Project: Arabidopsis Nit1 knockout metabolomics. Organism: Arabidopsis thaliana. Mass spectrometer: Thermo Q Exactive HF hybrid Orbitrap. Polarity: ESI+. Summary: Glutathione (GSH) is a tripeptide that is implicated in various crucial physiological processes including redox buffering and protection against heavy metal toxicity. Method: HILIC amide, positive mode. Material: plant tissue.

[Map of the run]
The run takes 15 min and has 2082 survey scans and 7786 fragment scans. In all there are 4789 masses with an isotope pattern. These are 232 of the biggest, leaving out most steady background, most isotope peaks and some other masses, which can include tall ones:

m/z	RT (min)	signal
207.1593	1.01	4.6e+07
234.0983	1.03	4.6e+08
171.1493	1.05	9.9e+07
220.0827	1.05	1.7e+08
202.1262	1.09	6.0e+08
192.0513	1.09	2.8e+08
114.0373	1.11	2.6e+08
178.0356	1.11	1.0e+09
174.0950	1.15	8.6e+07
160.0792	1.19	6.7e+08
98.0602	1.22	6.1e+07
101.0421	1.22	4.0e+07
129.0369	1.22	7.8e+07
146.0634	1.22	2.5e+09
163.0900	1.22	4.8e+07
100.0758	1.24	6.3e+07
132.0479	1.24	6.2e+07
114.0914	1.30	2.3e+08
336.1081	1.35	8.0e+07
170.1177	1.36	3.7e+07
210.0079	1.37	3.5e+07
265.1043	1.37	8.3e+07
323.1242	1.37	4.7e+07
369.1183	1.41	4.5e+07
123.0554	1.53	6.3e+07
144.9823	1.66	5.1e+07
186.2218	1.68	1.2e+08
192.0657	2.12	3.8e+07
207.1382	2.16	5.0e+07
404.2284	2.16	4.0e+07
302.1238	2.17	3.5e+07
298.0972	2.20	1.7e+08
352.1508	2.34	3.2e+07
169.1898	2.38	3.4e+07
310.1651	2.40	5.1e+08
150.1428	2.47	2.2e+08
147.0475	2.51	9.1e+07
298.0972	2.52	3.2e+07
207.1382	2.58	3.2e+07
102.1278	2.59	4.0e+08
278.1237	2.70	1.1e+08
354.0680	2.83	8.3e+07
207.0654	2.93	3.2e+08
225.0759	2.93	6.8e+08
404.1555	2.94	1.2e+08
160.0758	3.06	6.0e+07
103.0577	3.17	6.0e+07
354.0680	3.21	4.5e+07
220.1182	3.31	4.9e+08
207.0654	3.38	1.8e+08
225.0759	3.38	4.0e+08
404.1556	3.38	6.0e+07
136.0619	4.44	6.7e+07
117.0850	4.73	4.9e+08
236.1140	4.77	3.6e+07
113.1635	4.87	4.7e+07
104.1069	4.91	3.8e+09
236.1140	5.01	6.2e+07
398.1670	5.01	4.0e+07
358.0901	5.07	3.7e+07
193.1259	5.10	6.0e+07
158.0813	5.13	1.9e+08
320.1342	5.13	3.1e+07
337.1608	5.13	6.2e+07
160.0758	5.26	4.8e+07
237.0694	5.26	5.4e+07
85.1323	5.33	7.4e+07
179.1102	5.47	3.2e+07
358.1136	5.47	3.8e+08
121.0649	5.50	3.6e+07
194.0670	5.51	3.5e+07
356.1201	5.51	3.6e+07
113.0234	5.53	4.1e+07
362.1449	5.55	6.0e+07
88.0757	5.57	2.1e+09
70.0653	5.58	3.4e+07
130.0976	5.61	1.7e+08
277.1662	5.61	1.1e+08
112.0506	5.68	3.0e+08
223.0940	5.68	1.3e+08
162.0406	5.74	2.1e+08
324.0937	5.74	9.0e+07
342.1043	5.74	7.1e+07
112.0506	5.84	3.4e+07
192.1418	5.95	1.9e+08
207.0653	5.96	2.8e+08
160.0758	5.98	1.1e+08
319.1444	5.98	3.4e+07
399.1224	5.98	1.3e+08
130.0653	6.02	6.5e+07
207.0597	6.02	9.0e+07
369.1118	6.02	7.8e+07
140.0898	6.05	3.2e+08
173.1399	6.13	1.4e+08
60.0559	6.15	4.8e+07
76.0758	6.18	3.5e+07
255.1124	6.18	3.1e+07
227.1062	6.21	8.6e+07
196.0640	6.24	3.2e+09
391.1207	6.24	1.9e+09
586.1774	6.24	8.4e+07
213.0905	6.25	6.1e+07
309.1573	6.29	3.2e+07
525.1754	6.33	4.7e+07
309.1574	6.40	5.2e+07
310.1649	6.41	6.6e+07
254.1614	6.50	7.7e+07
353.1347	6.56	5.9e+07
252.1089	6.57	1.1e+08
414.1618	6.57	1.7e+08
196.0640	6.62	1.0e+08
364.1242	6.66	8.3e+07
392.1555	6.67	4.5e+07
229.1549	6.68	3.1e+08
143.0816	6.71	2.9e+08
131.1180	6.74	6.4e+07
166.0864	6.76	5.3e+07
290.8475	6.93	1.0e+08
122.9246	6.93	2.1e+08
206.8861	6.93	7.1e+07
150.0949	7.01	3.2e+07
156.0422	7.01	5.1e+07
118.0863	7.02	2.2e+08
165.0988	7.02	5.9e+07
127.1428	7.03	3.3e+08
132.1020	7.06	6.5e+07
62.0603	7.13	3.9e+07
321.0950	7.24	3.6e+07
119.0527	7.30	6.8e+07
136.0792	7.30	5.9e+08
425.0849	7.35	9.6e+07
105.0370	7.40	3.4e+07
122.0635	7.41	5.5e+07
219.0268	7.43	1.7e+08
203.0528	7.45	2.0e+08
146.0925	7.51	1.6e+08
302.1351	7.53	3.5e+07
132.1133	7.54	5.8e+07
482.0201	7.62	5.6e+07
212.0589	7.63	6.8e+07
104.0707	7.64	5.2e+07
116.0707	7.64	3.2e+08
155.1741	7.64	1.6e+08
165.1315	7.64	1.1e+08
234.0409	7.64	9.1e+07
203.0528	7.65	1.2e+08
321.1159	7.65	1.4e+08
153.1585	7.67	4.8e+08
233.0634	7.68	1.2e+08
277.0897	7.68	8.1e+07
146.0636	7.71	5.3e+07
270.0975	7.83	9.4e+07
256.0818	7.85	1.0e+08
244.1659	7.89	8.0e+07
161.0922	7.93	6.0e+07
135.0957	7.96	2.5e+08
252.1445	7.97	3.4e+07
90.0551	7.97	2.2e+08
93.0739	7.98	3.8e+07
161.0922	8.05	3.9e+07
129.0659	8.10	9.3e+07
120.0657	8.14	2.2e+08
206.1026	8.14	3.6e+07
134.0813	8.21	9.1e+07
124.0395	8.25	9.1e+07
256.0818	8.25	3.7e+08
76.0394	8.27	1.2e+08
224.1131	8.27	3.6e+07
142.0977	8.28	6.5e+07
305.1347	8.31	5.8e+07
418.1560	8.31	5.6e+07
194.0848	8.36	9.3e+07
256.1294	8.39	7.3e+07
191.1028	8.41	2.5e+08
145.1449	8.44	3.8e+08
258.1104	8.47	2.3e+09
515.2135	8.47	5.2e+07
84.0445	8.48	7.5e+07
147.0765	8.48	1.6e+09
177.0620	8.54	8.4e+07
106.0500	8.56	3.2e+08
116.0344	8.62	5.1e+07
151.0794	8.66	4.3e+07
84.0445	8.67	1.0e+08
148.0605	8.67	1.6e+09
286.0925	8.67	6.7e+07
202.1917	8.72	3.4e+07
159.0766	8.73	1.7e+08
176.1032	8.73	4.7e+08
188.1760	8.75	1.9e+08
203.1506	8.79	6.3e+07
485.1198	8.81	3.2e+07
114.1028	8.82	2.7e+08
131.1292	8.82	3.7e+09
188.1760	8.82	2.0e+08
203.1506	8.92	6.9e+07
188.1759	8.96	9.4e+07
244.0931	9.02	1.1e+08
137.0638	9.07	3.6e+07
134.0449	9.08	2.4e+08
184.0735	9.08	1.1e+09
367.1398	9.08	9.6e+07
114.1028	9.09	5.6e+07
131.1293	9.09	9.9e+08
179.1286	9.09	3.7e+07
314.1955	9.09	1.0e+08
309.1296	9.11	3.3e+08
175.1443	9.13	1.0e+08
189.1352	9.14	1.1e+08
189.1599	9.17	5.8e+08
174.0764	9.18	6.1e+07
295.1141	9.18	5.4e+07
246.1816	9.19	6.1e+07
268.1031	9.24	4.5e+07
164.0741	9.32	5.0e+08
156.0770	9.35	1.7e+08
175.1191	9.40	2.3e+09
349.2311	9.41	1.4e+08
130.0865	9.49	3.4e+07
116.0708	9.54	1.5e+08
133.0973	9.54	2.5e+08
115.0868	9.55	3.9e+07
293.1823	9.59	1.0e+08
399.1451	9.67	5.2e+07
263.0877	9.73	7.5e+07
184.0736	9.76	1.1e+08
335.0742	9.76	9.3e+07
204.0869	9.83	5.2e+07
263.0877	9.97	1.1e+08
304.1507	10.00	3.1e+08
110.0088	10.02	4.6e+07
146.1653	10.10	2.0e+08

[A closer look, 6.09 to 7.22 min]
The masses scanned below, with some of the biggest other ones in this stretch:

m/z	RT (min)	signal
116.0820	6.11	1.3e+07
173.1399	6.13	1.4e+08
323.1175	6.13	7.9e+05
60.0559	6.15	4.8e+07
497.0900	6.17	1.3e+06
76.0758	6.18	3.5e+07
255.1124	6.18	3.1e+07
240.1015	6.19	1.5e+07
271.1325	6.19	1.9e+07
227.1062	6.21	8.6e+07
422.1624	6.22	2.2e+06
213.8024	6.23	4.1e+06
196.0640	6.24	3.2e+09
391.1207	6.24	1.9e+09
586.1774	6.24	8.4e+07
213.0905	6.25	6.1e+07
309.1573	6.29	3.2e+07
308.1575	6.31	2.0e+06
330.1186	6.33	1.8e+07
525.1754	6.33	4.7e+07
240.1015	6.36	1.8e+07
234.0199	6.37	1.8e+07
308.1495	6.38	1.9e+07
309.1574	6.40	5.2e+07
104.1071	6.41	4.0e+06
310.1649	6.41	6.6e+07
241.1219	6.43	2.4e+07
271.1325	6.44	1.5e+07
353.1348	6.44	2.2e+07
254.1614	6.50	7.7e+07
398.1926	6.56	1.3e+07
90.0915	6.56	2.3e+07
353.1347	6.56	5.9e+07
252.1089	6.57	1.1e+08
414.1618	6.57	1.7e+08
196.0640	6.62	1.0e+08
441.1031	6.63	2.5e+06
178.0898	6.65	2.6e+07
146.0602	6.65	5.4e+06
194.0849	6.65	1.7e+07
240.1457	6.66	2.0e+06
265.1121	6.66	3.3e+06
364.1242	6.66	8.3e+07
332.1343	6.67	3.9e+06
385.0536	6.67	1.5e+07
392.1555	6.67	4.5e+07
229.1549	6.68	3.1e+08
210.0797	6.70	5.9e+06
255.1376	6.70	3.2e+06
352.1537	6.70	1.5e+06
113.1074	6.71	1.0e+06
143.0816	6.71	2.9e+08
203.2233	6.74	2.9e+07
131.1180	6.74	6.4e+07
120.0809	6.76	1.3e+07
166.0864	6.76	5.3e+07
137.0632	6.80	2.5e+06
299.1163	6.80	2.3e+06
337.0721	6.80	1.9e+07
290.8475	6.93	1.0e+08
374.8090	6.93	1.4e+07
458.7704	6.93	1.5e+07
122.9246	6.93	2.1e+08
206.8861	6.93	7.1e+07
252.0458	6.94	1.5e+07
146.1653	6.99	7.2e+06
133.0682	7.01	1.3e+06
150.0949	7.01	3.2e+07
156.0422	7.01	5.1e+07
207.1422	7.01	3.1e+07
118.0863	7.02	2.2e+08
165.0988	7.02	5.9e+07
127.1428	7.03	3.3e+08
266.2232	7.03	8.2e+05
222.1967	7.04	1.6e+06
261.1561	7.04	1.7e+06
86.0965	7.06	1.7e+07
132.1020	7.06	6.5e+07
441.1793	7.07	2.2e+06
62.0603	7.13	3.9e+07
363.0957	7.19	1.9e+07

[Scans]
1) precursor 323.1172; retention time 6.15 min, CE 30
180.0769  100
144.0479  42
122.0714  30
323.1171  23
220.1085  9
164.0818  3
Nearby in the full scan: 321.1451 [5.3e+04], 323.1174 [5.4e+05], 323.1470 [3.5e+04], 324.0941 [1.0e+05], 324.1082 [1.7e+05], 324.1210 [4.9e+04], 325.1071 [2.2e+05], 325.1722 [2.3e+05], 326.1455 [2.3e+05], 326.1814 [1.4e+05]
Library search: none. Ranked ion formulas (unconfirmed): C14H19N4O3S+, score 0.60. If right, neutral C14H18N4O3S, [M+H]+. Under C14H19N4O3S+: fragment formulas: 220.1085 C11H14N3O2+, 180.0769 C8H10N3O2+, 144.0479 C6H10NOS+, 122.0714 C6H8N3+.

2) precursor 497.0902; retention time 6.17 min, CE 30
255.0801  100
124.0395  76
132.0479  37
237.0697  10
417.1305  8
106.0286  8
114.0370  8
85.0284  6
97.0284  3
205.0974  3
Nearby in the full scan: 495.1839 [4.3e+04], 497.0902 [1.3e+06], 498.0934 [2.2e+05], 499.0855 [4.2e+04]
C17H25N2O11S2+; most likely C17H24N2O11S2 as [M+H]+. No structure assigned. Estimated probability 0.80.
Candidates for C17H24N2O11S2 [M+H]+, with the chance of each:
O=C(OCCCCC(=NOS(=O)(=O)O)SC1OC(CO)C(O)C(O)C1O)c1cccnc1 (in silico) (22%)
something else (78%)
Assigned peaks:
85.0284 = C4H5O2+
106.0286 = C6H4NO+
114.0370 = C5H8NS+
124.0395 = C6H6NO2+
132.0479 = C5H10NOS+
237.0697 = C11H13N2O2S+
255.0801 = C11H15N2O3S+

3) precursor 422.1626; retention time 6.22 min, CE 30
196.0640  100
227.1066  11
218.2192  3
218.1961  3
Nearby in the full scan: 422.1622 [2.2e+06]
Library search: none. Ranked ion formulas (unconfirmed): C21H28NO6S+, score 0.09.

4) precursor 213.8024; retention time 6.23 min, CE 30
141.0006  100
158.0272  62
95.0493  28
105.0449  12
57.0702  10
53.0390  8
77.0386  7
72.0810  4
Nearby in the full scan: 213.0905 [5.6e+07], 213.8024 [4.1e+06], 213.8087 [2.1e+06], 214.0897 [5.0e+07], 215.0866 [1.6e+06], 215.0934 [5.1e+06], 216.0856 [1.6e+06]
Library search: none. No formula scored well. The spectrum may be mixed.

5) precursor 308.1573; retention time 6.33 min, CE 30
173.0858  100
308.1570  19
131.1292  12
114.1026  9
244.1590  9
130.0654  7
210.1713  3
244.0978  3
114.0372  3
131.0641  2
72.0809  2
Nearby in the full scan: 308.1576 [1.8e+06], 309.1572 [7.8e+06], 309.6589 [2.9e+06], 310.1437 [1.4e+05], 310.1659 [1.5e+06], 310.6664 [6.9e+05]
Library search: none. No formula scored well. Small ions: 131.1292 C5H15N4+, 114.1026 C5H12N3+.

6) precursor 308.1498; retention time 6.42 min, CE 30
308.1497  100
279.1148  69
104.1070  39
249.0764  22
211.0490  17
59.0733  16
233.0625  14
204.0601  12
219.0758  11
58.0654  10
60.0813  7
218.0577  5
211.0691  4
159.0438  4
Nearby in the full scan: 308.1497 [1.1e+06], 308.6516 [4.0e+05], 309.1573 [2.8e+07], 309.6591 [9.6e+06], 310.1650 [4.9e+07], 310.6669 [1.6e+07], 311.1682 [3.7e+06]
Likely multiply charged ion. This ion alone may not settle the call. Estimated probability 0.90.

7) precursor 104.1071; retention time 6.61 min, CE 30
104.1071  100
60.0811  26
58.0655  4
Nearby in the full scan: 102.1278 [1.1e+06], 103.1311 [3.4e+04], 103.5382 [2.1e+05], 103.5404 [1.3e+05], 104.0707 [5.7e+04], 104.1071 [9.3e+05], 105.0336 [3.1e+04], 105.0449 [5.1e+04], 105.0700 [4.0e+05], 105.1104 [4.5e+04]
[M]+ of C5H14NO: Choline, C[N+](C)(C)CCO. Estimated probability 0.93. Likely class: Organonitrogen compounds.
Candidates for C5H14NO [M]+, with the chance of each:
Choline, C[N+](C)(C)CCO (93%)
something else (7%)
Assigned peaks:
58.0655 = C3H8N+ dimethyliminium
60.0811 = C3H10N+ protonated trimethylamine
104.1071 = C5H14NO+ (precursor)

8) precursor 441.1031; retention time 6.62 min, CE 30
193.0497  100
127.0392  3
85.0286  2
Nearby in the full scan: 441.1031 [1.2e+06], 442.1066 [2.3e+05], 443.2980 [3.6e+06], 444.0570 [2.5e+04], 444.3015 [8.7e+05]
C19H21O12+; most likely C19H20O12 as [M+H]+. No structure assigned. Estimated probability 0.99.
Assigned peaks:
193.0497 = C10H9O4+

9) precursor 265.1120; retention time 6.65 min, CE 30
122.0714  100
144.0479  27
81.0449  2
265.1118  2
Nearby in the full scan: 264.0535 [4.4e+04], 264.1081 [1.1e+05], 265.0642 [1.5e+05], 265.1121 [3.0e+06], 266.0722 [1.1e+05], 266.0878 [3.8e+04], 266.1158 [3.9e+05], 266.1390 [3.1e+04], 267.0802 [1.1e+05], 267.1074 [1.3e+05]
The ion is C12H17N4OS+. Estimated probability 1.00.
Assigned peaks:
122.0714 = C6H8N3+
144.0479 = C6H10NOS+
265.1118 = C12H17N4OS+ (precursor)

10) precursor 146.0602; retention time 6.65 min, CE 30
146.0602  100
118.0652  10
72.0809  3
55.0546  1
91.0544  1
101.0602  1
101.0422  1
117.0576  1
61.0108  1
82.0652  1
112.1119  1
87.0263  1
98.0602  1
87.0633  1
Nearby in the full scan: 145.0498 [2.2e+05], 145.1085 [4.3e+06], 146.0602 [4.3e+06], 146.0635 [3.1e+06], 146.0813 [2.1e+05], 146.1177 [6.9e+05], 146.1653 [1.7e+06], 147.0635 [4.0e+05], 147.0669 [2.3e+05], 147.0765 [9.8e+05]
The ion is C9H8NO+. Estimated probability 1.00.
Assigned peaks:
91.0544 = C7H7+
118.0652 = C8H8N+
146.0602 = C9H8NO+ (precursor)

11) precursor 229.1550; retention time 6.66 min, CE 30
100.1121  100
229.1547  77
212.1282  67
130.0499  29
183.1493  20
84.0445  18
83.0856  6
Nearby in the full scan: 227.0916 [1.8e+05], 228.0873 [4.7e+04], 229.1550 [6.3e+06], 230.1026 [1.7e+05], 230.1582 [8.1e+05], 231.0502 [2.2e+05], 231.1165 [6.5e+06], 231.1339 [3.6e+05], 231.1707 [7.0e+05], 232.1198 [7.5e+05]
The ion is C11H21N2O3+. Estimated probability 1.00. Likely class: Carboxylic acids and derivatives.
Assigned peaks:
83.0856 = C6H11+
84.0445 = C4H6NO+
100.1121 = C6H14N+
130.0499 = C5H8NO3+
183.1493 = C10H19N2O+
212.1282 = C11H18NO3+
229.1547 = C11H21N2O3+ (precursor)

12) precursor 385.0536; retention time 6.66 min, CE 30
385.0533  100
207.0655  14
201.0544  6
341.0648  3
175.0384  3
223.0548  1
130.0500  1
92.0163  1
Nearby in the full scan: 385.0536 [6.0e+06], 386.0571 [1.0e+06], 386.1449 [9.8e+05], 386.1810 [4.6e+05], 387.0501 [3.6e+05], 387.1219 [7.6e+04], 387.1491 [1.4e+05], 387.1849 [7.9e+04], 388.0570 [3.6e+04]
C14H18KO10+; most likely C14H18O10 as [M+K]+. No structure assigned. Estimated probability 0.91. Likely class: Organooxygen compounds. This ion alone may not settle the call.
Assigned peaks:
175.0384 = C10H7O3+
201.0544 = C12H9O3+
207.0655 = C11H11O4+
385.0533 = C14H18KO10+ (precursor)

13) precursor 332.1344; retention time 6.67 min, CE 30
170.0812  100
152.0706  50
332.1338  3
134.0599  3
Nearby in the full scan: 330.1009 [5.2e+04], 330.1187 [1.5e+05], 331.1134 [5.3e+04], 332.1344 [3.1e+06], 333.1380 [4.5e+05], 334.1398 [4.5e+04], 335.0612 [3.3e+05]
C14H22NO8+; most likely C14H21NO8 as [M+H]+. No structure assigned. Estimated probability 0.99.
Candidates for C14H21NO8 [M+H]+, with the chance of each:
Pyridoxine + O-Hex, Cc1ncc(COC2OC(CO)C(O)C(O)C2O)c(CO)c1O (16%)
Cc1ncc(CO)c(CO)c1OC1OC(CO)C(O)C(O)C1O (in silico) (5%)
something else (79%)
Assigned peaks:
152.0706 = C8H10NO2+
170.0812 = C8H12NO3+
332.1338 = C14H22NO8+ (precursor)

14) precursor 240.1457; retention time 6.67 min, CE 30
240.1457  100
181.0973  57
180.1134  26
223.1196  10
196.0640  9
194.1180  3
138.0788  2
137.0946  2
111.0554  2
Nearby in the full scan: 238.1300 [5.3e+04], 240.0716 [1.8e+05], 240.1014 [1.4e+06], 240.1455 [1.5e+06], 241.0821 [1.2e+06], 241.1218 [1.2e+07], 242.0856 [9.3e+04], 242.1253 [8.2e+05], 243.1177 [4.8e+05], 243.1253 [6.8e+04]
C10H18N5O2+; most likely C10H17N5O2 as [M+H]+. No structure assigned. Estimated probability 0.86. The spectrum may be mixed.
Assigned peaks:
180.1134 = C9H14N3O+
181.0973 = C9H13N2O2+
223.1196 = C10H15N4O2+
240.1457 = C10H18N5O2+ (precursor)

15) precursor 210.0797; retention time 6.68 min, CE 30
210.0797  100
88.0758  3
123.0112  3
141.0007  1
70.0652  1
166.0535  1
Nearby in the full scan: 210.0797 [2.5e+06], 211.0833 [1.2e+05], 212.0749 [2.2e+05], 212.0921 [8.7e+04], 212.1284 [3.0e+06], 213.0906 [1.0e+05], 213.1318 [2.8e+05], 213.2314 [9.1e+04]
The ion is C7H16NO4S+. Estimated probability 0.99.
Assigned peaks:
70.0652 = C4H8N+
88.0758 = C4H10NO+
123.0112 = C3H7O3S+
166.0535 = C5H12NO3S+
210.0797 = C7H16NO4S+ (precursor)

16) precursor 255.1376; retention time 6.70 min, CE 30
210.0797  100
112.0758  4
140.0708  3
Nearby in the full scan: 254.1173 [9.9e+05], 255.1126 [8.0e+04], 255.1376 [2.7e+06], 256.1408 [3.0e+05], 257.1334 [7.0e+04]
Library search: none. Ranked ion formulas (unconfirmed): C9H23N2O4S+, score 0.22. Precursor loses C2H7N to 210.0797.

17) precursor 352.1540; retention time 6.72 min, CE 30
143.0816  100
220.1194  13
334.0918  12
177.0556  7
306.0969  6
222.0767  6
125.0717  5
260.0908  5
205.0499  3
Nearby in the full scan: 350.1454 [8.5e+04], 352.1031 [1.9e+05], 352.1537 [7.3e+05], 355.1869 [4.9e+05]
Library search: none. Ranked ion formulas (unconfirmed): C16H23ClN5O2+, score 0.16. Small ions: 143.0816 C6H11N2O2+.

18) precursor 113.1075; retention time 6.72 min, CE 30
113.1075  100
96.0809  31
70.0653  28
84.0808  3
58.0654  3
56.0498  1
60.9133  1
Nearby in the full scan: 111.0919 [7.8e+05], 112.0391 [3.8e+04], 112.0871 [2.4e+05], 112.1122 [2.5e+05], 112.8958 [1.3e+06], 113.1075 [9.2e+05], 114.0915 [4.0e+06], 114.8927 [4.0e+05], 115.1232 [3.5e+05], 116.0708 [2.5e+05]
C6H13N2+; most likely C6H12N2 as [M+H]+. No structure assigned. Estimated probability 0.95.
Assigned peaks:
56.0498 = C3H6N+
58.0654 = C3H8N+
70.0653 = C4H8N+
84.0808 = C5H10N+
96.0809 = C6H10N+
113.1075 = C6H13N2+ (precursor)

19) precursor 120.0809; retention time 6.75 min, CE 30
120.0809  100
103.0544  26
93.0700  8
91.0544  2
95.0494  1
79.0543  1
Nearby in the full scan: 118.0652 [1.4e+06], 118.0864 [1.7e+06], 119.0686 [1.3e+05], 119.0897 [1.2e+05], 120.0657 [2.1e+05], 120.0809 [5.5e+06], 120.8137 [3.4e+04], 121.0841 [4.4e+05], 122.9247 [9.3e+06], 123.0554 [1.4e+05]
The ion is C8H10N+. May be an in-source fragment. Estimated probability 1.00.
Assigned peaks:
91.0544 = C7H7+
93.0700 = C7H9+
103.0544 = C8H7+
120.0809 = C8H10N+ (precursor)

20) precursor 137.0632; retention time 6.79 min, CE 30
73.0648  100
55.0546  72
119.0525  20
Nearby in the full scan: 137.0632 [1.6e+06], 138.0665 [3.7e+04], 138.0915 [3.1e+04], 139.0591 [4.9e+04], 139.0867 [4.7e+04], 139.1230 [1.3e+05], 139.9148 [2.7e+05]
C5H13O2S+; most likely C5H12O2S as [M+H]+. No structure assigned. Estimated probability 0.99.
Assigned peaks:
55.0546 = C4H7+
73.0648 = C4H9O+
119.0525 = C5H11OS+

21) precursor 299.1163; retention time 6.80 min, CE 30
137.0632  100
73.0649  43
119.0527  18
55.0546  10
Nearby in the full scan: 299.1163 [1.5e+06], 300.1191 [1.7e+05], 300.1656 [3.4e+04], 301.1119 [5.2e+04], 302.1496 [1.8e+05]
C11H23O7S+; most likely C11H22O7S as [M+H]+. No structure assigned. Estimated probability 0.97.
Assigned peaks:
55.0546 = C4H7+
73.0649 = C4H9O+
119.0527 = C5H11OS+
137.0632 = C5H13O2S+

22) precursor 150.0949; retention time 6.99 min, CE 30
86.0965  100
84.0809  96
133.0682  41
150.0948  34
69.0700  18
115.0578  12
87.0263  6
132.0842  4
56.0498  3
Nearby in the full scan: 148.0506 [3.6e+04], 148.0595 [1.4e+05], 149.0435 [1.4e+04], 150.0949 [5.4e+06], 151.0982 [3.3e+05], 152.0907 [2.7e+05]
C6H16NOS+; most likely C6H15NOS as [M+H]+. No structure assigned. Estimated probability 0.99.
Candidates for C6H15NOS [M+H]+, with the chance of each:
5-methylsulfinylpentan-1-amine, CS(=O)CCCCCN (32%)
something else (68%)
Assigned peaks:
69.0700 = C5H9+
84.0809 = C5H10N+
86.0965 = C5H12N+
87.0263 = C4H7S+
115.0578 = C6H11S+
133.0682 = C6H13OS+
150.0948 = C6H16NOS+ (precursor)

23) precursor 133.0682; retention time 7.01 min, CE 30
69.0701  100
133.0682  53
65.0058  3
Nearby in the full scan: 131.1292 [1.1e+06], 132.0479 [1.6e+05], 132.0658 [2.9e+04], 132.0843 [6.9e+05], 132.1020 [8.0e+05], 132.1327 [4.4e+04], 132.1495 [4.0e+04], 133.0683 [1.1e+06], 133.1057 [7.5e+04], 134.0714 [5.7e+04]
C6H13OS+; most likely C6H12OS as [M+H]+. No structure assigned. Estimated probability 0.90.
Assigned peaks:
69.0701 = C5H9+
133.0682 = C6H13OS+ (precursor)

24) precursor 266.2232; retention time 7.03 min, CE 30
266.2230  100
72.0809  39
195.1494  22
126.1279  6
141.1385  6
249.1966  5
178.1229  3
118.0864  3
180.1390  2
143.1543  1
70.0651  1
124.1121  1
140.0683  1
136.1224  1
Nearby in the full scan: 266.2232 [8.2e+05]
Ion formula probably C15H28N3O+. Estimated probability 0.78.
Assigned peaks:
72.0809 = C4H10N+
126.1279 = C8H16N+
141.1385 = C8H17N2+
178.1229 = C11H16NO+
180.1390 = C11H18NO+
195.1494 = C11H19N2O+
249.1966 = C15H25N2O+
266.2230 = C15H28N3O+ (precursor)

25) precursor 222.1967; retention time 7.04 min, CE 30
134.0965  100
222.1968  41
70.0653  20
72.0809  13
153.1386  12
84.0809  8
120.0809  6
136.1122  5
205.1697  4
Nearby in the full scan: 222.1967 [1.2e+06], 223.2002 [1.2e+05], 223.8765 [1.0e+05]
C13H24N3+; most likely C13H23N3 as [M+H]+. No structure assigned. Estimated probability 0.94.
Assigned peaks:
70.0653 = C4H8N+
72.0809 = C4H10N+
84.0809 = C5H10N+
120.0809 = C8H10N+
134.0965 = C9H12N+
136.1122 = C9H14N+
153.1386 = C9H17N2+
205.1697 = C13H21N2+
222.1968 = C13H24N3+ (precursor)

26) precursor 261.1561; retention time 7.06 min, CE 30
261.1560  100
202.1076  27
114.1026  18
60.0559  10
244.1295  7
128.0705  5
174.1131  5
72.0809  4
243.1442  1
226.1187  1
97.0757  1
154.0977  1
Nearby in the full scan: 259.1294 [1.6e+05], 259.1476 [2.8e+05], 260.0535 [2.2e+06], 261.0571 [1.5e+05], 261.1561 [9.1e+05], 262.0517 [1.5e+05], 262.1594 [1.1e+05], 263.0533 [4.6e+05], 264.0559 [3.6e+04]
C10H21N4O4+; most likely C10H20N4O4 as [M+H]+. No structure assigned. Estimated probability 0.98.
Candidates for C10H20N4O4 [M+H]+, with the chance of each:
N=C(N)NCCCCNC(CCC(=O)O)C(=O)O (24%)
something else (76%)
Assigned peaks:
72.0809 = C4H10N+
114.1026 = C5H12N3+
128.0705 = C6H10NO2+
174.1131 = C8H16NO3+
202.1076 = C9H16NO4+
244.1295 = C10H18N3O4+
261.1560 = C10H21N4O4+ (precursor)

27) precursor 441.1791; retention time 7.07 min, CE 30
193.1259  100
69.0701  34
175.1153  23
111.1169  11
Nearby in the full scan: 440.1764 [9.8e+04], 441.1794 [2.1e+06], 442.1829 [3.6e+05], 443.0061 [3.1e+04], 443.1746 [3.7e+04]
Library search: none. Ranked ion formulas (unconfirmed): C18H33O10S+, score 0.16. Small ions: 111.1169 C8H15+, 69.0701 C5H9+.

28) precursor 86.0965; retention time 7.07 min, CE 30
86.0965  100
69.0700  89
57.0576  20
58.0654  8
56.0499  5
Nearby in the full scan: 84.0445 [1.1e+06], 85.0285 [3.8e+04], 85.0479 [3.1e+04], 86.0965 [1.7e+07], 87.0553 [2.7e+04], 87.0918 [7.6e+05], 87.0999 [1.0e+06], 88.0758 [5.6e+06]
The ion is C5H12N+. Estimated probability 1.00.
Assigned peaks:
56.0499 = C3H6N+
58.0654 = C3H8N+
69.0700 = C5H9+
86.0965 = C5H12N+ (precursor)

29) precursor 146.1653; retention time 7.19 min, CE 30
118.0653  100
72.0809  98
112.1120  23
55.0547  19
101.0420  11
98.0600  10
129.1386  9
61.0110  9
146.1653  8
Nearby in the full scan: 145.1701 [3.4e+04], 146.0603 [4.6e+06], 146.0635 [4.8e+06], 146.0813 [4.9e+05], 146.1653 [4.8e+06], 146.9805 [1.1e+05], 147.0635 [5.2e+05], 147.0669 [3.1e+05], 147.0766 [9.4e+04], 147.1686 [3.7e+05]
The ion is C7H20N3+. The spectrum may be mixed.

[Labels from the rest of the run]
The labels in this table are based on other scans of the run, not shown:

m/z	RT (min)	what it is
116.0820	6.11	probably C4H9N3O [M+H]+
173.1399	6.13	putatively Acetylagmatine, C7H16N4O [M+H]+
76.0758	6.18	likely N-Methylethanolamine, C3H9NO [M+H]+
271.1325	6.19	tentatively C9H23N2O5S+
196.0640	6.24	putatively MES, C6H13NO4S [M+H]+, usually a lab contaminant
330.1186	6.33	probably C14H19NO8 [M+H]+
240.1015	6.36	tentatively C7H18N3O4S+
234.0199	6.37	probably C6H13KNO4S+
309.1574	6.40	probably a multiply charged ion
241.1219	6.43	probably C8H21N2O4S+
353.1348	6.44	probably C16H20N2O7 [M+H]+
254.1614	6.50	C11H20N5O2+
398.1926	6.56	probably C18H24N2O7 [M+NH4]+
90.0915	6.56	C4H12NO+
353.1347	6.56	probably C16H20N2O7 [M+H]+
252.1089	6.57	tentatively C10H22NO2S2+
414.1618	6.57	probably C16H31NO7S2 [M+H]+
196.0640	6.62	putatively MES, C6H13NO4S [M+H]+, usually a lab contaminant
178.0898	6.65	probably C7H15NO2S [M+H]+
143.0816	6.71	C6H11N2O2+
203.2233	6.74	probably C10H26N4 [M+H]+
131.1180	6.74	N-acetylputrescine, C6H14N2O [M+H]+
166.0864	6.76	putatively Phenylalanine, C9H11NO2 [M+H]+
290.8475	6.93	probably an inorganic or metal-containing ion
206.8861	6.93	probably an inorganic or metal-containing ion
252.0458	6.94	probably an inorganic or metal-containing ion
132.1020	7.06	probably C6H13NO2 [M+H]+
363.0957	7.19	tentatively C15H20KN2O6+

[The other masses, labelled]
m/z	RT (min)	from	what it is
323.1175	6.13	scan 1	unlabelled
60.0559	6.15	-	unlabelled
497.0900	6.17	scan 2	probably C17H24N2O11S2 [M+H]+
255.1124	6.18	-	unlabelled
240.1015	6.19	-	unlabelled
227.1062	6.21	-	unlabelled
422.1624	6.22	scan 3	unlabelled
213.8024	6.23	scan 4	unlabelled
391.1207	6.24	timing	probably [2M+H]+ of the molecule that gives 196.0640 (putatively MES), usually a lab contaminant
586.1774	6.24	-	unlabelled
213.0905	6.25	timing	probably [M+NH4]+ of the molecule that gives 196.0640 (putatively MES), usually a lab contaminant
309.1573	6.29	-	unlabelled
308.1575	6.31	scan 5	unlabelled
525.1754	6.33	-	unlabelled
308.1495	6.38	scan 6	probably a multiply charged ion
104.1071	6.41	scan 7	Choline, C5H14NO [M]+
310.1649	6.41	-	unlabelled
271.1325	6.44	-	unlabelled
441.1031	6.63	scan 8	probably C19H20O12 [M+H]+
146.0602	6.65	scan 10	C9H8NO+
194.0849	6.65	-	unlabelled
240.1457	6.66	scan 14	probably C10H17N5O2 [M+H]+ (the spectrum may be mixed)
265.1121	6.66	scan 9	C12H17N4OS+
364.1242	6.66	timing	probably [M+NH4]+ of the molecule that gives 385.0536 (C14H18O10)
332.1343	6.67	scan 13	probably C14H21NO8 [M+H]+
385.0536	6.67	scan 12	probably C14H18O10 [M+K]+
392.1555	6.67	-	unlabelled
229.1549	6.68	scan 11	C11H21N2O3+
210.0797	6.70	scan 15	C7H16NO4S+
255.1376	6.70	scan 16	unlabelled
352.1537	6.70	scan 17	unlabelled
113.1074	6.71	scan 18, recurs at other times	probably C6H12N2 [M+H]+ (perhaps background, or a peak's tail)
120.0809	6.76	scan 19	C8H10N+
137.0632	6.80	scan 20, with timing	C5H13O2S+, probably an in-source fragment of the molecule that gives 299.1163 (C11H22O7S)
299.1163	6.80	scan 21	probably C11H22O7S [M+H]+
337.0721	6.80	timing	probably [M+K]+ of the molecule that gives 299.1163 (C11H22O7S)
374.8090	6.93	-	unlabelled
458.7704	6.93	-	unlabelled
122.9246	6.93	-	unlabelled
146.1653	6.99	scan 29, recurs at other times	probably C7H20N3+ (the spectrum may be mixed) (perhaps background, or a peak's tail)
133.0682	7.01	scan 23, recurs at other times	probably C6H12OS [M+H]+ (perhaps background, or a peak's tail)
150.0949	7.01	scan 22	probably C6H15NOS [M+H]+
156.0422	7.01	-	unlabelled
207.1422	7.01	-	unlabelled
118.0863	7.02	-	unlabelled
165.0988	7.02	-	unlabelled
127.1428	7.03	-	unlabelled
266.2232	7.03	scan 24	tentatively C15H28N3O+
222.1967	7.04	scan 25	probably C13H23N3 [M+H]+
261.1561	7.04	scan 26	probably C10H20N4O4 [M+H]+
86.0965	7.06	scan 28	C5H12N+
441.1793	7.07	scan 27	unlabelled
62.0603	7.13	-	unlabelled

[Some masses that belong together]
- At 6.24 min, 3 masses probably come from one molecule, putatively MES (C6H13NO4S), usually a lab contaminant: 196.0640 [M+H]+, 213.0905 [M+NH4]+ and 391.1207 [2M+H]+.
- At 6.67 min, 2 masses probably come from one molecule, C14H18O10: 385.0536 [M+K]+ and 364.1242 [M+NH4]+.
- At 6.80 min, 3 masses probably come from one molecule, C11H22O7S: 299.1163 [M+H]+, 337.0721 [M+K]+ and 137.0632 fragment.